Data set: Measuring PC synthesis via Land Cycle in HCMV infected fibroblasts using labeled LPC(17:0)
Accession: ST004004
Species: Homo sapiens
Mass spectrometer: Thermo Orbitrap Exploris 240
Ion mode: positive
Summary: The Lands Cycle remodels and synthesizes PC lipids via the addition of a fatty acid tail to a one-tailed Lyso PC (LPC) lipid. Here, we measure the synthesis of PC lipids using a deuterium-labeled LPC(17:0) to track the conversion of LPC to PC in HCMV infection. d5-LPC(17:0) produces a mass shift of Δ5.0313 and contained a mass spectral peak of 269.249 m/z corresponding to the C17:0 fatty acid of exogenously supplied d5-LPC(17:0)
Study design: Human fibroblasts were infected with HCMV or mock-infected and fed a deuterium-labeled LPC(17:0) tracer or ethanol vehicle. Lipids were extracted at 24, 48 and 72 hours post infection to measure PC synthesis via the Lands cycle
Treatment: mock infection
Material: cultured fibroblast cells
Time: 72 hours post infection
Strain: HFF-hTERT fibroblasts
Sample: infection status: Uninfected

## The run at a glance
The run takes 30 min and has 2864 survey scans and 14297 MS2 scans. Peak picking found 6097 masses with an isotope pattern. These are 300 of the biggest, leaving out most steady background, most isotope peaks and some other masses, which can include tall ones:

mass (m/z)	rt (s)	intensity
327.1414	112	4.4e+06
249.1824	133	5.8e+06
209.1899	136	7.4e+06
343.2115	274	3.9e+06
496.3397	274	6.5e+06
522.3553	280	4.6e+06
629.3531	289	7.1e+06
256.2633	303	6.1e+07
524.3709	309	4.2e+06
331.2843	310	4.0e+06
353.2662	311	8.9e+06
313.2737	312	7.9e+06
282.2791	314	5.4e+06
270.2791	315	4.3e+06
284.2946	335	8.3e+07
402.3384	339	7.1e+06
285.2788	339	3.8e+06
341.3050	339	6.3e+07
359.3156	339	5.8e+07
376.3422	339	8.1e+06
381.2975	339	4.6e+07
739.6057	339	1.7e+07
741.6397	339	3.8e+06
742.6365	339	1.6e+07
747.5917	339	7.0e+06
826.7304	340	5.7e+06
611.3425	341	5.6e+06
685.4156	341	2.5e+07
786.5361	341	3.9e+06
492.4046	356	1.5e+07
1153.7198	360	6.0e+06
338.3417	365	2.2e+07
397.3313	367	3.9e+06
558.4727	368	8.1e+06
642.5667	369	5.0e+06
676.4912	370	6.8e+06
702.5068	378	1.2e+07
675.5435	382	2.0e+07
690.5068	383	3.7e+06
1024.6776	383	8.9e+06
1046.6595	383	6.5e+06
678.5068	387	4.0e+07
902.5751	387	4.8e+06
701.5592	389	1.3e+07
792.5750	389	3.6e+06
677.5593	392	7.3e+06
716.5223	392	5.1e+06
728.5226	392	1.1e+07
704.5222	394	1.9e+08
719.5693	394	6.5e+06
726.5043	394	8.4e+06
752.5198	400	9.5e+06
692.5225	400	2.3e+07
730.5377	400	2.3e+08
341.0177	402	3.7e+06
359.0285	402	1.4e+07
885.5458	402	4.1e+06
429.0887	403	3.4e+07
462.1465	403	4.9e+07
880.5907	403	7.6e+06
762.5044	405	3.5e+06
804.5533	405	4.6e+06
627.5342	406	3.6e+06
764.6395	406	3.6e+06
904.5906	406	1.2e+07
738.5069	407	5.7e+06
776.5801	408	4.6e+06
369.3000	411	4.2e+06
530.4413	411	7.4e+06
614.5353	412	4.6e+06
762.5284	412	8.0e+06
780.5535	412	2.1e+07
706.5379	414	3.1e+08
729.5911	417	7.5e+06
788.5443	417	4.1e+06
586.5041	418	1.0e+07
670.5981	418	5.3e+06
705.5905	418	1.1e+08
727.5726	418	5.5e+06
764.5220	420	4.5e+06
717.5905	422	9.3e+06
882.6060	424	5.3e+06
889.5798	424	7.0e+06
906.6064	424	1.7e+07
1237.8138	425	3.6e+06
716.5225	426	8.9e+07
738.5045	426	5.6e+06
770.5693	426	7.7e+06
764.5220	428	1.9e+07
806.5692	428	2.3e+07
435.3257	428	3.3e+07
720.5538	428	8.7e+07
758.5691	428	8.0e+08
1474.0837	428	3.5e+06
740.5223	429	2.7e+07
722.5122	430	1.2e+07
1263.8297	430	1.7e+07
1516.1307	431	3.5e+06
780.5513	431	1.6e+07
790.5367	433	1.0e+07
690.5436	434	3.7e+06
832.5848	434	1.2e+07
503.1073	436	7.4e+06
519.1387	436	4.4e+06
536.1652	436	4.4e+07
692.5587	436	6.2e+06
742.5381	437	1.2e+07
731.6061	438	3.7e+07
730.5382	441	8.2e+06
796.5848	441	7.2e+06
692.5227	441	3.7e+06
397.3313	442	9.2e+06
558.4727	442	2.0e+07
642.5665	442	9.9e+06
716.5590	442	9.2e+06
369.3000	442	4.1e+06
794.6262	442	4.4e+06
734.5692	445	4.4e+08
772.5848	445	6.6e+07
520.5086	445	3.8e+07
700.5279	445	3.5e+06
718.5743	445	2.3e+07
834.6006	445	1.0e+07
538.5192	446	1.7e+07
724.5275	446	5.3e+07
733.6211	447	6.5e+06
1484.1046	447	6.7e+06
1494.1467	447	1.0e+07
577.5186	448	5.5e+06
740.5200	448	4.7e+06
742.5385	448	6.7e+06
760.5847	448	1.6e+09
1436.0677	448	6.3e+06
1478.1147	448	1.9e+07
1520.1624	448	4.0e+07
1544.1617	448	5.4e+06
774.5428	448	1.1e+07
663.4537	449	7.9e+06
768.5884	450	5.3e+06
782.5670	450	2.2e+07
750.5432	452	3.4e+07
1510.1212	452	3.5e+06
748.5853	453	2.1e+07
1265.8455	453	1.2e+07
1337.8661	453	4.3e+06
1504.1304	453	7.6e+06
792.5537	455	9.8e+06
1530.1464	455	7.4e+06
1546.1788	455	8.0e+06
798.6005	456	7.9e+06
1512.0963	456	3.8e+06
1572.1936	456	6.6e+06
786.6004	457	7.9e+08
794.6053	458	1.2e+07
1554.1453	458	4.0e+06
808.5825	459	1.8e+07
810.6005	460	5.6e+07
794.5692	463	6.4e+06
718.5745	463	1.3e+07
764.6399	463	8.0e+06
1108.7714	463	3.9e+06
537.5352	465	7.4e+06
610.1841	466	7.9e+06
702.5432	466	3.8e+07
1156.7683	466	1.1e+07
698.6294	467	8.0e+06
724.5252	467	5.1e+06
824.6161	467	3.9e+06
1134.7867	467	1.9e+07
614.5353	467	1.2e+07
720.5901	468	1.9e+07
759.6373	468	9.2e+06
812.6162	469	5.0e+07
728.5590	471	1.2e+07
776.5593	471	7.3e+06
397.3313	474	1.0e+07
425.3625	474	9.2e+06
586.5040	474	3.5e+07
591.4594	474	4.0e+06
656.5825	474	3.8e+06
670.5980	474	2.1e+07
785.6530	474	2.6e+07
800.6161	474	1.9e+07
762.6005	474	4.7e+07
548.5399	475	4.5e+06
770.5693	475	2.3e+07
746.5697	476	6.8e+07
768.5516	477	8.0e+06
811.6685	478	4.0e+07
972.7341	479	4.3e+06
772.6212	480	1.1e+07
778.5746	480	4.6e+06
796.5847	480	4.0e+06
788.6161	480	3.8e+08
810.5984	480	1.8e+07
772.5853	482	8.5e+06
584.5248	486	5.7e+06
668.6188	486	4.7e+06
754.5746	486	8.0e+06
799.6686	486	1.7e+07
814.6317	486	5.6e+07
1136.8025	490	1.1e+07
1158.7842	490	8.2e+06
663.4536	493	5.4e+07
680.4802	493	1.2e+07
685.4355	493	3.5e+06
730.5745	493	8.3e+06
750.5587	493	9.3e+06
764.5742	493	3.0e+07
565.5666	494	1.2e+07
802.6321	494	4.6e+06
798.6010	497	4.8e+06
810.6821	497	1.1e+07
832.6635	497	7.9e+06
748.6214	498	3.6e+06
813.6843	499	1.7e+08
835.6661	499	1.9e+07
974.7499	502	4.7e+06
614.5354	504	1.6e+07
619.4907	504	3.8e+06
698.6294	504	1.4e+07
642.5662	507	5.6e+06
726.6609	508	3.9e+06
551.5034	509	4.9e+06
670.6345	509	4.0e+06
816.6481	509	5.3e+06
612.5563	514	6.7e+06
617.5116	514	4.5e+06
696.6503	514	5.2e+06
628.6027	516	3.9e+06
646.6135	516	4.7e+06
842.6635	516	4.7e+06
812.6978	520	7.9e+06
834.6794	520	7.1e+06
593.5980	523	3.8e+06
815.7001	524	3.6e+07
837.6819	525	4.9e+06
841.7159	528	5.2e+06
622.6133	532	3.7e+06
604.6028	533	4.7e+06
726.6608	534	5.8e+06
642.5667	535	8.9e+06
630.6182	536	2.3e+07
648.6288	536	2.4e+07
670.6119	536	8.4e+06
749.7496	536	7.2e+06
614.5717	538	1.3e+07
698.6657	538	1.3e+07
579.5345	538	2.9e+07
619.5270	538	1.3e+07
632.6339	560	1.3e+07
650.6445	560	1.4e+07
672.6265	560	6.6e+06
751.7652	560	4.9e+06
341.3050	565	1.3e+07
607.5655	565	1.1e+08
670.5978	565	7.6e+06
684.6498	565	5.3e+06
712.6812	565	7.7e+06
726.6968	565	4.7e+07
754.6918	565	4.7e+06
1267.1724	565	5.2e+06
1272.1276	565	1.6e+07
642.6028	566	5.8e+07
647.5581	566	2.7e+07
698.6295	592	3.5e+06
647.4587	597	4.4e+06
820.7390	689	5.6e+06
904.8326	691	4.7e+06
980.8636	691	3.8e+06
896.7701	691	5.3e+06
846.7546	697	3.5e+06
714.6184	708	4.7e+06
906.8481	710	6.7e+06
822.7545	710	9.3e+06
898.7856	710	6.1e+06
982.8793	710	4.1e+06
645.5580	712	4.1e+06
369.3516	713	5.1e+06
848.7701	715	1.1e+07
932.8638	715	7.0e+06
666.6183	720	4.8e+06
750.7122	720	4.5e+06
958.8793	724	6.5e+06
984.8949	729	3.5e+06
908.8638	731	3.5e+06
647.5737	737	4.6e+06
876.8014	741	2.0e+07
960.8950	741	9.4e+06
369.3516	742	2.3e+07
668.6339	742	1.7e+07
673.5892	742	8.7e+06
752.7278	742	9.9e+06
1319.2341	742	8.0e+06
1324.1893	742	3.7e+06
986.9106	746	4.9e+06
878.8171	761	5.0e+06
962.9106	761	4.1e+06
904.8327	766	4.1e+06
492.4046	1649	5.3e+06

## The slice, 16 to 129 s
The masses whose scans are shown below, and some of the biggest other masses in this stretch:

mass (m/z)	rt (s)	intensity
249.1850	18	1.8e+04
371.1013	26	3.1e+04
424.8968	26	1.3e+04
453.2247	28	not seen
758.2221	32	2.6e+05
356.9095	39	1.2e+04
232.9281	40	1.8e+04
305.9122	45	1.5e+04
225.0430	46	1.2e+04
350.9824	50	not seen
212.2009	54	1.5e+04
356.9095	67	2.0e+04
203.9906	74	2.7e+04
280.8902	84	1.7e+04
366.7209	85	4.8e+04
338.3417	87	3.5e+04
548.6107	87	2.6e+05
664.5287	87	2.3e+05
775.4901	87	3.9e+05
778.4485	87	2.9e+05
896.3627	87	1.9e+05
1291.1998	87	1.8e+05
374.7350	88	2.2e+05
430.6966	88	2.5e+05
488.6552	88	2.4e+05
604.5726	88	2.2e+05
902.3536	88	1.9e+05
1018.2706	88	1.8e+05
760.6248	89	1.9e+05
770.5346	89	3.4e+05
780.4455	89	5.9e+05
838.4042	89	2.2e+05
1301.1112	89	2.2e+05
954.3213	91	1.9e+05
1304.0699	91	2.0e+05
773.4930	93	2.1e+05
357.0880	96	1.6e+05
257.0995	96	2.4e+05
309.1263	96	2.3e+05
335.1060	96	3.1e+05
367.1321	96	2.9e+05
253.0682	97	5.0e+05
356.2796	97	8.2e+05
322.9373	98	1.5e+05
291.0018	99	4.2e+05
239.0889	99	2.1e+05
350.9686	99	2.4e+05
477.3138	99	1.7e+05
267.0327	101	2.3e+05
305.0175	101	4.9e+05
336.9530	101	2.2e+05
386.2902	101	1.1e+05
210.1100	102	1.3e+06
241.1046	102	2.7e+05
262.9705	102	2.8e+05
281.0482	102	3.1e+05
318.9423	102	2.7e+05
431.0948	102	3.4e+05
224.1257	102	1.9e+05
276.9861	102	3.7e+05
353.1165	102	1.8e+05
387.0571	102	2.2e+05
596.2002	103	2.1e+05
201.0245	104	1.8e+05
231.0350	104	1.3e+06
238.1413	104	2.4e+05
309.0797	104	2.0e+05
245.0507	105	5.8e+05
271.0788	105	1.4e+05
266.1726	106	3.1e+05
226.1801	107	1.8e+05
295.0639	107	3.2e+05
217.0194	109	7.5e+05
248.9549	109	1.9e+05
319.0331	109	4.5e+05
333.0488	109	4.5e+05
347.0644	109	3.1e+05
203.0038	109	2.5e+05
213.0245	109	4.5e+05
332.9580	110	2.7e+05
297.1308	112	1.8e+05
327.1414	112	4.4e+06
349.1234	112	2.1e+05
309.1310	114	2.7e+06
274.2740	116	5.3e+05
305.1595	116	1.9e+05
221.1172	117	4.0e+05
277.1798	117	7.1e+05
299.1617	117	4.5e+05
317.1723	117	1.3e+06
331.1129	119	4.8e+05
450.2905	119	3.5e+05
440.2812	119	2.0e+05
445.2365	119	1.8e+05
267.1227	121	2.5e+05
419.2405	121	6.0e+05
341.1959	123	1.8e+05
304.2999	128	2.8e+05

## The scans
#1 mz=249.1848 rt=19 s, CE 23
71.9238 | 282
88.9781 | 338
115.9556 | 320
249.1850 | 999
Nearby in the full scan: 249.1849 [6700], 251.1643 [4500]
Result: Best ion formula, uncertain: C16H25O2+.

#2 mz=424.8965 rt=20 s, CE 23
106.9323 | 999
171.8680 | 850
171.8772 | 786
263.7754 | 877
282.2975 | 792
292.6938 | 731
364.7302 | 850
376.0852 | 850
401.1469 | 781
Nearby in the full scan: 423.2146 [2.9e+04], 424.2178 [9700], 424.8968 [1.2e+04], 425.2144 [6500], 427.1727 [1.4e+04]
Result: Reads as inorganic or metal-containing ion. (p = 0.65) The spectrum may be mixed.

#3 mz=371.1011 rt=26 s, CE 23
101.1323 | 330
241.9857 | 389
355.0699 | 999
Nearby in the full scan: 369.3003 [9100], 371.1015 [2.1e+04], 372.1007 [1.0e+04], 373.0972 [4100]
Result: Reads as siloxane background ion. This scan alone may not settle the call. (p = 0.93)

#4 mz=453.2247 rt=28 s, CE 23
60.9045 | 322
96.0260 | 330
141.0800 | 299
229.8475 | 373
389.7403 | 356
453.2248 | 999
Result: Best ion formula, uncertain: C25H34NaO6+. Some main peaks are unassigned, so the spectrum may be mixed.

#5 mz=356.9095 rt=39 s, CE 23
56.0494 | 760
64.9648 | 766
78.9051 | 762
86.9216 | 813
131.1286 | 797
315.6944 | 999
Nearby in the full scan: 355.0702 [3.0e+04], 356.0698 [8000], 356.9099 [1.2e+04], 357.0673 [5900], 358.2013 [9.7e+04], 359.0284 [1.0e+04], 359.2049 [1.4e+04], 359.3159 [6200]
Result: Reads as inorganic or metal-containing ion. (p = 0.65)

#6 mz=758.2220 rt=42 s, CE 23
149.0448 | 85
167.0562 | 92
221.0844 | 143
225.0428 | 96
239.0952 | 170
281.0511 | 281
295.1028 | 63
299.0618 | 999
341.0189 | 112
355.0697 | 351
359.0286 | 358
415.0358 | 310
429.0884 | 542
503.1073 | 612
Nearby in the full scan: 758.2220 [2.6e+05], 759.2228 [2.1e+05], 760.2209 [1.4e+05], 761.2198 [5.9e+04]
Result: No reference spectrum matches. No confident formula.

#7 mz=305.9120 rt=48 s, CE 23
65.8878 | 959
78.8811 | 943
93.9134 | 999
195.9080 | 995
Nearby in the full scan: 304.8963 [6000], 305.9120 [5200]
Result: Reads as inorganic or metal-containing ion. (p = 0.65)

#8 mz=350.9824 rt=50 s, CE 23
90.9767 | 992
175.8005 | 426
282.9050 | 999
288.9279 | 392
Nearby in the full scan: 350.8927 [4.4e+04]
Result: Reads as inorganic or metal-containing ion. (p = 0.65)

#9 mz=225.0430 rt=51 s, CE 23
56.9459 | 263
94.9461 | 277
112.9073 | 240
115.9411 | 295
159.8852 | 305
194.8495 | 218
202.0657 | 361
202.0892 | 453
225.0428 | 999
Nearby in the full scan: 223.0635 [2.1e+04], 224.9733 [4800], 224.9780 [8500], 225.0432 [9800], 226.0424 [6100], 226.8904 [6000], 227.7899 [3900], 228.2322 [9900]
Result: Reads as inorganic or metal-containing ion. (p = 0.65) The spectrum may be mixed.

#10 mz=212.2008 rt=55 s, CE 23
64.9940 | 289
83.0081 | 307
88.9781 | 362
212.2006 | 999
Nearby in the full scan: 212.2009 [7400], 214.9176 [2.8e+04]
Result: Best ion formula, uncertain: C13H26NO+.

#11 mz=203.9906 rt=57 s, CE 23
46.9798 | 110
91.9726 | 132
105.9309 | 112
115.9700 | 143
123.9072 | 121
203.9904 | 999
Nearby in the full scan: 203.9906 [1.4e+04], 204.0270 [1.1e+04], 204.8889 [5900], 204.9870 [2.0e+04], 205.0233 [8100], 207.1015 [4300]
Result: Reads as inorganic or metal-containing ion. (p = 0.65)

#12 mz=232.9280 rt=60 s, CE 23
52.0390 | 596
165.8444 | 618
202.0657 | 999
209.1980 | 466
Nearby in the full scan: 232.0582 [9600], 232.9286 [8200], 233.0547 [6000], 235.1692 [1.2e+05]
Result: Best ion formula, uncertain: C5H3ClNaO5S+. Another ion of the same compound would help confirm this.

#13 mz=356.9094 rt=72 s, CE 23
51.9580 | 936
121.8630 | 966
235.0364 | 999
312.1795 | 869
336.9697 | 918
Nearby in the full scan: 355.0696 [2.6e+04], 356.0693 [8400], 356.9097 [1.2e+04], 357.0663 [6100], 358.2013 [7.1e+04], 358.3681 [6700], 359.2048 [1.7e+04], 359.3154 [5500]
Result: Reads as inorganic or metal-containing ion. (p = 0.65)

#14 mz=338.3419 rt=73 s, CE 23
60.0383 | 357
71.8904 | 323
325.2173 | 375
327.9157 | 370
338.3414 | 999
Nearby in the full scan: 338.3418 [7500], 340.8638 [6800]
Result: Composition C22H44NO+; not identified further. This scan alone may not settle the call. Some main peaks are unassigned, so the spectrum may be mixed.

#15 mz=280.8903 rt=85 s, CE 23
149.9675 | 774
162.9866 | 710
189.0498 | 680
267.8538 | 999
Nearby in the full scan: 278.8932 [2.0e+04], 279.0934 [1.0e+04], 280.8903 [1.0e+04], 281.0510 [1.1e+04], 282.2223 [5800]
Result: Reads as inorganic or metal-containing ion. (p = 0.65) The spectrum may be mixed.

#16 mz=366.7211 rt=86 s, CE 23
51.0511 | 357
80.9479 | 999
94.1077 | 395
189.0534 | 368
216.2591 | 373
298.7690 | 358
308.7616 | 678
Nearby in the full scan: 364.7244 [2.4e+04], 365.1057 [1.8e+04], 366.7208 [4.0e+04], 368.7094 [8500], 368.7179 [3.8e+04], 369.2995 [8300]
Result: Reads as inorganic or metal-containing ion. This scan alone may not settle the call. (p = 0.78)

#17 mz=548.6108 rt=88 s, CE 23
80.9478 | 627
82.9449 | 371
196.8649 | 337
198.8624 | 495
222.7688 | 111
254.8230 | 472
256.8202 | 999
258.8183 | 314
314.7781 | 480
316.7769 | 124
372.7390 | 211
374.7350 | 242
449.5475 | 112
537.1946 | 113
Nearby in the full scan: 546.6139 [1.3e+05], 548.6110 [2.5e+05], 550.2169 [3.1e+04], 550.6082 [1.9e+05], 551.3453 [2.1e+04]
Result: Reads as inorganic or metal-containing ion. (p = 0.80)

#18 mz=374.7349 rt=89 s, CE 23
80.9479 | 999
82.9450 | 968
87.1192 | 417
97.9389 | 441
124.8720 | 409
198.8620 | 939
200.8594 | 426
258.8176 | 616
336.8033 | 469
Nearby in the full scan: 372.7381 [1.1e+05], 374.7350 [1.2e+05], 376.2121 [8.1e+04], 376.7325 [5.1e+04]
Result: Reads as inorganic or metal-containing ion. (p = 0.65)

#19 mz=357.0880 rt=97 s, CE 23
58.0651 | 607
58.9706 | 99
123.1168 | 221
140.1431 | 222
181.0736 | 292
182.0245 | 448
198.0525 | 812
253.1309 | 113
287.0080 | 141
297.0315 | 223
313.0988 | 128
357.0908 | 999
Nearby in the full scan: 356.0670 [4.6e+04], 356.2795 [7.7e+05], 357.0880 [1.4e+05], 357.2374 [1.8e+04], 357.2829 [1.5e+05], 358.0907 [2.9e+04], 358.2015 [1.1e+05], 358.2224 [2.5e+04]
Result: Tentatively Penicillin G, CC1(C)SC2C(NC(=O)Cc3ccccc3)C(=O)N2C1C(=O)O or a related isomer (C16H18N2O4S, [M+Na]+). (p = 0.63) The spectrum may be mixed.
Peak assignments: 58.0651 C3H8N+ | 123.1168 C9H15+ | 181.0736 C10H10N2Na+ loss of C6H8O4S | 198.0525 C10H9NNaO2+ loss of C6H9NO2S | 253.1309 C14H18N2NaO+ loss of C2O3S | 313.0988 C15H18N2NaO2S+ loss of CO2 | 357.0908 C16H18N2NaO4S+ precursor
Structure candidates for C16H18N2O4S [M+Na]+, most likely first: Penicillin G, CC1(C)SC2C(NC(=O)Cc3ccccc3)C(=O)N2C1C(=O)O, p=46% | benzylpenillic acid, CC1(C)SC2C(C(=O)O)N=C(Cc3ccccc3)N2C1C(=O)O, p=8% | CC1(C)SC(C2N=C(Cc3ccccc3)OC2=O)NC1C(=O)O, p=6% | COC1(N=Cc2ccccc2)C(=O)N2C(C(=O)O)C(C)(C)SC21, p=5% | CC(C)(S)C1C(=O)OC2C(NC(=O)Cc3ccccc3)C(=O)N21, p=3% | other, p=32%

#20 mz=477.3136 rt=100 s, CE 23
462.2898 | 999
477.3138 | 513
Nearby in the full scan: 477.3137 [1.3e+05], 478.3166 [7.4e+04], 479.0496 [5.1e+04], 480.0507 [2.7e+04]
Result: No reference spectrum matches. Candidate ion formulas, none certain: C28H46O4P+, score 0.10.

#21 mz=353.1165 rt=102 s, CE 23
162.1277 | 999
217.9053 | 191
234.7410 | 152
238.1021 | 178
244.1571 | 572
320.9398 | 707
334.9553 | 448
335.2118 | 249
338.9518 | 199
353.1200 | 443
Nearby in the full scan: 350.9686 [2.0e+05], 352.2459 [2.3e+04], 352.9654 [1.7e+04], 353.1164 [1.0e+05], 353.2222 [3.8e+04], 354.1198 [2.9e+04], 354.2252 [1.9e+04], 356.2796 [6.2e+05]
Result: Composition C16H21N2O5S+; not identified further. Another ion of the same compound would help confirm this.

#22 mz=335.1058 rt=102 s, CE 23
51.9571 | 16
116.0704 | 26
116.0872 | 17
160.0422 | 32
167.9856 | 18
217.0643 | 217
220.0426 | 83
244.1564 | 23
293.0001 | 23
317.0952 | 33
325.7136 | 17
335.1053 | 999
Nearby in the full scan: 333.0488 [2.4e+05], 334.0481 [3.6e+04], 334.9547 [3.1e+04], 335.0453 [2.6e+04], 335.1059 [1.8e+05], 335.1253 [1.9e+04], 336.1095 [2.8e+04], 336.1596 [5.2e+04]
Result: Elutes with scan 19, and the two masses fit one molecule, C16H18N2O4S, as [M+Na]+ there and [M+H]+ here. Likely Penicillin G, CC1(C)SC2C(NC(=O)Cc3ccccc3)C(=O)N2C1C(=O)O or a close isomer (C16H18N2O4S, [M+H]+). (p = 0.86).
Peak assignments: 116.0704 C5H10NO2+ | 160.0422 C6H10NO2S+ loss of C10H9NO2 | 217.0643 C8H13N2O3S+ loss of C8H6O | 220.0426 C11H10NO2S+ loss of C5H9NO2 | 317.0952 C16H17N2O3S+ loss of H2O | 335.1053 C16H19N2O4S+ precursor

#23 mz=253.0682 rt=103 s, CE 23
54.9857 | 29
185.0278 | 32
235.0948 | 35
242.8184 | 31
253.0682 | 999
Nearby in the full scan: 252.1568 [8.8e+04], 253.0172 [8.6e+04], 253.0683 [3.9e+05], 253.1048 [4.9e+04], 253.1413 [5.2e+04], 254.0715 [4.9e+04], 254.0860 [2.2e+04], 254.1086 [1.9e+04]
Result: Best ion formula, uncertain: C10H14NaO6+. Possibly formed in the source.

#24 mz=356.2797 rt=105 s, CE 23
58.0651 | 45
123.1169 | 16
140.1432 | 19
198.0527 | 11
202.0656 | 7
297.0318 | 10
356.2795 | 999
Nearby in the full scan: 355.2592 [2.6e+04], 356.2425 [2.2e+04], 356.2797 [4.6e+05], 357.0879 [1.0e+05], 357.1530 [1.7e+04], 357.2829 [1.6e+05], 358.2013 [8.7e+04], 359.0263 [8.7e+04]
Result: C20H38NO4+; most likely C20H37NO4 as [M+H]+. No structure assigned. (p = 0.91). Class: Fatty Acyls.
Peak assignments: 58.0651 C3H8N+ | 123.1169 C9H15+ | 140.1432 C9H18N+ | 356.2795 C20H38NO4+ precursor

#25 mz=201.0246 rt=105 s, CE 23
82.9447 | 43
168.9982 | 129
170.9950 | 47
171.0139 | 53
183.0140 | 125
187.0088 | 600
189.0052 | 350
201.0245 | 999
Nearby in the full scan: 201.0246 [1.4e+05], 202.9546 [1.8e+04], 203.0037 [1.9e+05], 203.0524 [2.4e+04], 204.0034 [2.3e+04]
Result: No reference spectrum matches. No confident formula. Mass differences fit H2O to 183.0140, CH4O to 168.9982.

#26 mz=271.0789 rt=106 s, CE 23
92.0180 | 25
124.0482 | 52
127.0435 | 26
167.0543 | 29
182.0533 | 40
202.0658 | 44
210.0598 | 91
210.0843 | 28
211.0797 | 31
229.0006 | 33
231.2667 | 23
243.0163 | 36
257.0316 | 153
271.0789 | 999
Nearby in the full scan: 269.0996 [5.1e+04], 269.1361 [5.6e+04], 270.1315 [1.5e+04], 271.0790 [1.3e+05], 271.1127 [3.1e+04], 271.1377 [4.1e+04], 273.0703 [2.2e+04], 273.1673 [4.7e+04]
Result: Best ion formula, uncertain: C10H16NaO7+. Possibly formed in the source.

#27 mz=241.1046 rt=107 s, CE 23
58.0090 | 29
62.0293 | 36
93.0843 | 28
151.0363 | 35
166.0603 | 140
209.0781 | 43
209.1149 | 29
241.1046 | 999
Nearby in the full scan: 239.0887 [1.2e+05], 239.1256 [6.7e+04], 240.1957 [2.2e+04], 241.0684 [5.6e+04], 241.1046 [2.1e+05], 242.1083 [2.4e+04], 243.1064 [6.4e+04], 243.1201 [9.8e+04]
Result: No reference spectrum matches. Candidate ion formulas, none certain: C10H18NaO5+, score 0.12. Mass differences fit CH4O to 209.0781.

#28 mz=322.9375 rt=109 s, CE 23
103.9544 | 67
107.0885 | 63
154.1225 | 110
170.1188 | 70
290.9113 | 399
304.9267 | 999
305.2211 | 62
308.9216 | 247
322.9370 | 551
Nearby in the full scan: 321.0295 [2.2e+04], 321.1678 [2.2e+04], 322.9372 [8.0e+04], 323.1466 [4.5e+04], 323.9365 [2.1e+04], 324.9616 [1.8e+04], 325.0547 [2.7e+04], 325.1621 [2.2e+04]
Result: Reads as inorganic or metal-containing ion. (p = 0.80)

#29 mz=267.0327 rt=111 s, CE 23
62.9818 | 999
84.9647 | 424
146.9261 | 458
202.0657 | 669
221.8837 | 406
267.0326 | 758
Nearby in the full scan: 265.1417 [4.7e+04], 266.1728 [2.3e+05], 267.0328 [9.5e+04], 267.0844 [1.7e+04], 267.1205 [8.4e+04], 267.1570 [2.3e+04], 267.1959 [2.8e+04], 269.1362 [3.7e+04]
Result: Reads as inorganic or metal-containing ion. (p = 0.65) The spectrum may be mixed.

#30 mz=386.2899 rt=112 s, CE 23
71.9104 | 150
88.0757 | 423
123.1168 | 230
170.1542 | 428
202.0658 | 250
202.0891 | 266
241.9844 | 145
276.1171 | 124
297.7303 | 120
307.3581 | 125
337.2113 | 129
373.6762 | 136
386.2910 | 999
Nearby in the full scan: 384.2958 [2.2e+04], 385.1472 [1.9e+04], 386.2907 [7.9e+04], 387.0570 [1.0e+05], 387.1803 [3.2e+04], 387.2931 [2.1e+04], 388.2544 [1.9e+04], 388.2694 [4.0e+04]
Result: Best ion formula, uncertain: C21H40NO5+. This scan alone may not settle the call.

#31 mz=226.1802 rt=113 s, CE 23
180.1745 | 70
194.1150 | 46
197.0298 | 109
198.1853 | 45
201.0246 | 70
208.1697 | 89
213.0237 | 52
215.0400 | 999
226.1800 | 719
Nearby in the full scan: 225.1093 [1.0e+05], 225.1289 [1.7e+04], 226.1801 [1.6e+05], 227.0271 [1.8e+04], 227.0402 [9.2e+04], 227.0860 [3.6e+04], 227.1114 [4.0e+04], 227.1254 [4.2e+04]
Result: Best ion formula, uncertain: C13H24NO2+. This scan alone may not settle the call. Some main peaks are unassigned, so the spectrum may be mixed.

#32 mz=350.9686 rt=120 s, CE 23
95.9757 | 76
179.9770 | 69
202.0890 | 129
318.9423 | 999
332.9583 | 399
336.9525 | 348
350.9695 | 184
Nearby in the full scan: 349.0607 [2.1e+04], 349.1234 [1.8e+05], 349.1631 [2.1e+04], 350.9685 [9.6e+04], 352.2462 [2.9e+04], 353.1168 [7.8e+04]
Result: Reads as inorganic or metal-containing ion. (p = 0.80)

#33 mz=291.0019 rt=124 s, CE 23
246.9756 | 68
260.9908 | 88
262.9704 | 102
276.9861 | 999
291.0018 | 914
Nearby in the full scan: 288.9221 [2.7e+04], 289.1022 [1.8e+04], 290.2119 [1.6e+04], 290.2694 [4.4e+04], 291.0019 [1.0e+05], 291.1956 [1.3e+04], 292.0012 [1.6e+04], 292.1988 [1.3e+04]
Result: Reads as inorganic or metal-containing ion. (p = 0.80)

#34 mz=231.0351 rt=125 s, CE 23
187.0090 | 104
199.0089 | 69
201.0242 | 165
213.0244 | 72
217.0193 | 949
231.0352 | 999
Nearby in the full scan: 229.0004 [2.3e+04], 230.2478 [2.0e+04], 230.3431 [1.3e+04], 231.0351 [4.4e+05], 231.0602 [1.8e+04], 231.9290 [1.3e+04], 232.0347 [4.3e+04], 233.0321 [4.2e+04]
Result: Reads as metal adduct ion. (p = 0.51)

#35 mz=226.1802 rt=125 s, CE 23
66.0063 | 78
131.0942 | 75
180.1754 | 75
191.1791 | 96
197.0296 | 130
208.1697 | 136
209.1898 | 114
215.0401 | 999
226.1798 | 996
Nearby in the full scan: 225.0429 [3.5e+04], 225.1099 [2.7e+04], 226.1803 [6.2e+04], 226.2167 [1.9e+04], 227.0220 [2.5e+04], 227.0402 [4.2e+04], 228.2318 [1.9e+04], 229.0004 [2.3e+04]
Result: Best ion formula, uncertain: C13H24NO2+. This scan alone may not settle the call.

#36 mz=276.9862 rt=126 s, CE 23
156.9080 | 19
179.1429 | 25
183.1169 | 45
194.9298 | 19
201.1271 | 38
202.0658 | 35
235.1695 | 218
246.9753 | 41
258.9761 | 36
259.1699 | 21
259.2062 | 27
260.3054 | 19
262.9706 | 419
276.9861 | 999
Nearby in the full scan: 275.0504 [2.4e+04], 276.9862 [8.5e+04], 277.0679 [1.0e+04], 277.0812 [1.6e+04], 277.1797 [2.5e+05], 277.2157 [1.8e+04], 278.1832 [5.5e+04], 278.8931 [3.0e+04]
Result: Reads as inorganic or metal-containing ion. This scan alone may not settle the call. (p = 0.78) The spectrum may be mixed.

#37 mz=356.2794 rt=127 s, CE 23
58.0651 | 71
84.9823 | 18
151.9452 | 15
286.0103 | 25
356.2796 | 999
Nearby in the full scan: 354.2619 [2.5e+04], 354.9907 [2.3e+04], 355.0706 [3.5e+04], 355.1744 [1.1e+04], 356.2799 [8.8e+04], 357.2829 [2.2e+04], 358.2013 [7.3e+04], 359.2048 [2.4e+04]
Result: Best ion formula, uncertain: C20H38NO4+. (p = 0.52).
Peak assignments: 58.0651 C3H8N+ | 356.2796 C20H38NO4+ precursor

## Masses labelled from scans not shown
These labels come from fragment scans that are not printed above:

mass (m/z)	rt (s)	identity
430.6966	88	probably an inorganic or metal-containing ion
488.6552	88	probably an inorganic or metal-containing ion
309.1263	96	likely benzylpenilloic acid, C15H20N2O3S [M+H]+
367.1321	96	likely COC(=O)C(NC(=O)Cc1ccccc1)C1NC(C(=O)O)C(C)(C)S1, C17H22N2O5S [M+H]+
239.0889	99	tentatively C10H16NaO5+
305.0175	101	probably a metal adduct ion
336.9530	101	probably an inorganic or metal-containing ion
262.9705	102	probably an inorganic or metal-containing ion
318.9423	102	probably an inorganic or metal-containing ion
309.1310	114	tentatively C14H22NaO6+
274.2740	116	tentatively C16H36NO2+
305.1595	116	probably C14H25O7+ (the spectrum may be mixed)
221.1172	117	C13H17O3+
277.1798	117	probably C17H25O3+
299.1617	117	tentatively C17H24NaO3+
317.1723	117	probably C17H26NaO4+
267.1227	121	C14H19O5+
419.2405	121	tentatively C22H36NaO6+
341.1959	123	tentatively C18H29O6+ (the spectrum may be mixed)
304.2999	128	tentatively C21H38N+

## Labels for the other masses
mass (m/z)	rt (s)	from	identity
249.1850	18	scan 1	tentatively C16H25O2+
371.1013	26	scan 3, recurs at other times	probably a siloxane background ion (perhaps background, or a peak's tail)
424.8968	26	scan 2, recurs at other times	probably an inorganic or metal-containing ion (perhaps background, or a peak's tail)
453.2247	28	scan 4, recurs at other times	tentatively C25H34NaO6+ (the spectrum may be mixed) (not in the survey scan, so doubtful) (perhaps background, or a peak's tail)
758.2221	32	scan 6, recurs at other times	unknown (perhaps background, or a peak's tail)
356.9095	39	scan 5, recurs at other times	probably an inorganic or metal-containing ion (perhaps background, or a peak's tail)
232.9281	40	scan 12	tentatively C5H3ClNaO5S+
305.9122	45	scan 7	probably an inorganic or metal-containing ion
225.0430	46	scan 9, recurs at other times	probably an inorganic or metal-containing ion (perhaps background, or a peak's tail)
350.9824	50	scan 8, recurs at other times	probably an inorganic or metal-containing ion (not in the survey scan, so doubtful) (perhaps background, or a peak's tail)
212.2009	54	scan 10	tentatively C13H26NO+
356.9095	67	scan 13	probably an inorganic or metal-containing ion
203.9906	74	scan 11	probably an inorganic or metal-containing ion
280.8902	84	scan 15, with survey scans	probably an isotope peak of 278.8932
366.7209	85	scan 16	probably an inorganic or metal-containing ion
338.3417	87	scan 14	probably C22H44NO+ (the spectrum may be mixed)
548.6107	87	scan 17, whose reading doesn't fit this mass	unknown
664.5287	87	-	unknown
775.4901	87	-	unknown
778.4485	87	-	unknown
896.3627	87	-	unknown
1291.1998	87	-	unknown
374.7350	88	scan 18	probably an inorganic or metal-containing ion
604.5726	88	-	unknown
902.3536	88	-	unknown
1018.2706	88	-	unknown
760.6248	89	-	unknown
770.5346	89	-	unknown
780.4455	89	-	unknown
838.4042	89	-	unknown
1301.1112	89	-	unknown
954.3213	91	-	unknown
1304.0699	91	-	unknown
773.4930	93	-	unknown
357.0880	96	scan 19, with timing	probably [M+Na]+ of the molecule that gives 335.1060 (likely Penicillin G or an isomer)
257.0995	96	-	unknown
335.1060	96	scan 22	likely Penicillin G or an isomer, C16H18N2O4S [M+H]+
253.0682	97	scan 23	tentatively C10H14NaO6+
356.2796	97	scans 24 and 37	probably C20H37NO4 [M+H]+
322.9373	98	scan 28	probably an inorganic or metal-containing ion
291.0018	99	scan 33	probably an inorganic or metal-containing ion
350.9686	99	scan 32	probably an inorganic or metal-containing ion
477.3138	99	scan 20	unknown
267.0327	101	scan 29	probably an inorganic or metal-containing ion
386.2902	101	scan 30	tentatively C21H40NO5+
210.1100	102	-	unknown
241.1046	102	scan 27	unknown
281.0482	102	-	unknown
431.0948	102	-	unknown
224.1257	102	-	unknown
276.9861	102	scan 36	probably an inorganic or metal-containing ion
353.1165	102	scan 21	probably C16H21N2O5S+
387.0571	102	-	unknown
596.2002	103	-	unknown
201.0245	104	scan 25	unknown
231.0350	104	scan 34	probably a metal adduct ion
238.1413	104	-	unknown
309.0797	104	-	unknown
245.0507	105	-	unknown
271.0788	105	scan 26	tentatively C10H16NaO7+
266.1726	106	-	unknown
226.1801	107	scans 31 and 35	tentatively C13H24NO2+ (the spectrum may be mixed)
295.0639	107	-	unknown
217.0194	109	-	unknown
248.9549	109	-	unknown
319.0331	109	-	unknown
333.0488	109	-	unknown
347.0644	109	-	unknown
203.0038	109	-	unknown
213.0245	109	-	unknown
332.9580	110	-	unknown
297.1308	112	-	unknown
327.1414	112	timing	probably [M+Na]+ of the molecule that gives 305.1595 (C14H24O7)
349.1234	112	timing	probably [M+2Na-H]+ of the molecule that gives 305.1595 (C14H24O7)
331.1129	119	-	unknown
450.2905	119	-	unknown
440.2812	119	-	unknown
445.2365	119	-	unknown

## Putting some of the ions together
- At 96 s, 2 masses probably come from one molecule, likely Penicillin G or an isomer (C16H18N2O4S): 335.1060 [M+H]+ and 357.0880 [M+Na]+.
- At 116 s, 3 masses probably come from one molecule, C14H24O7: 305.1595 [M+H]+, 327.1414 [M+Na]+ and 349.1234 [M+2Na-H]+.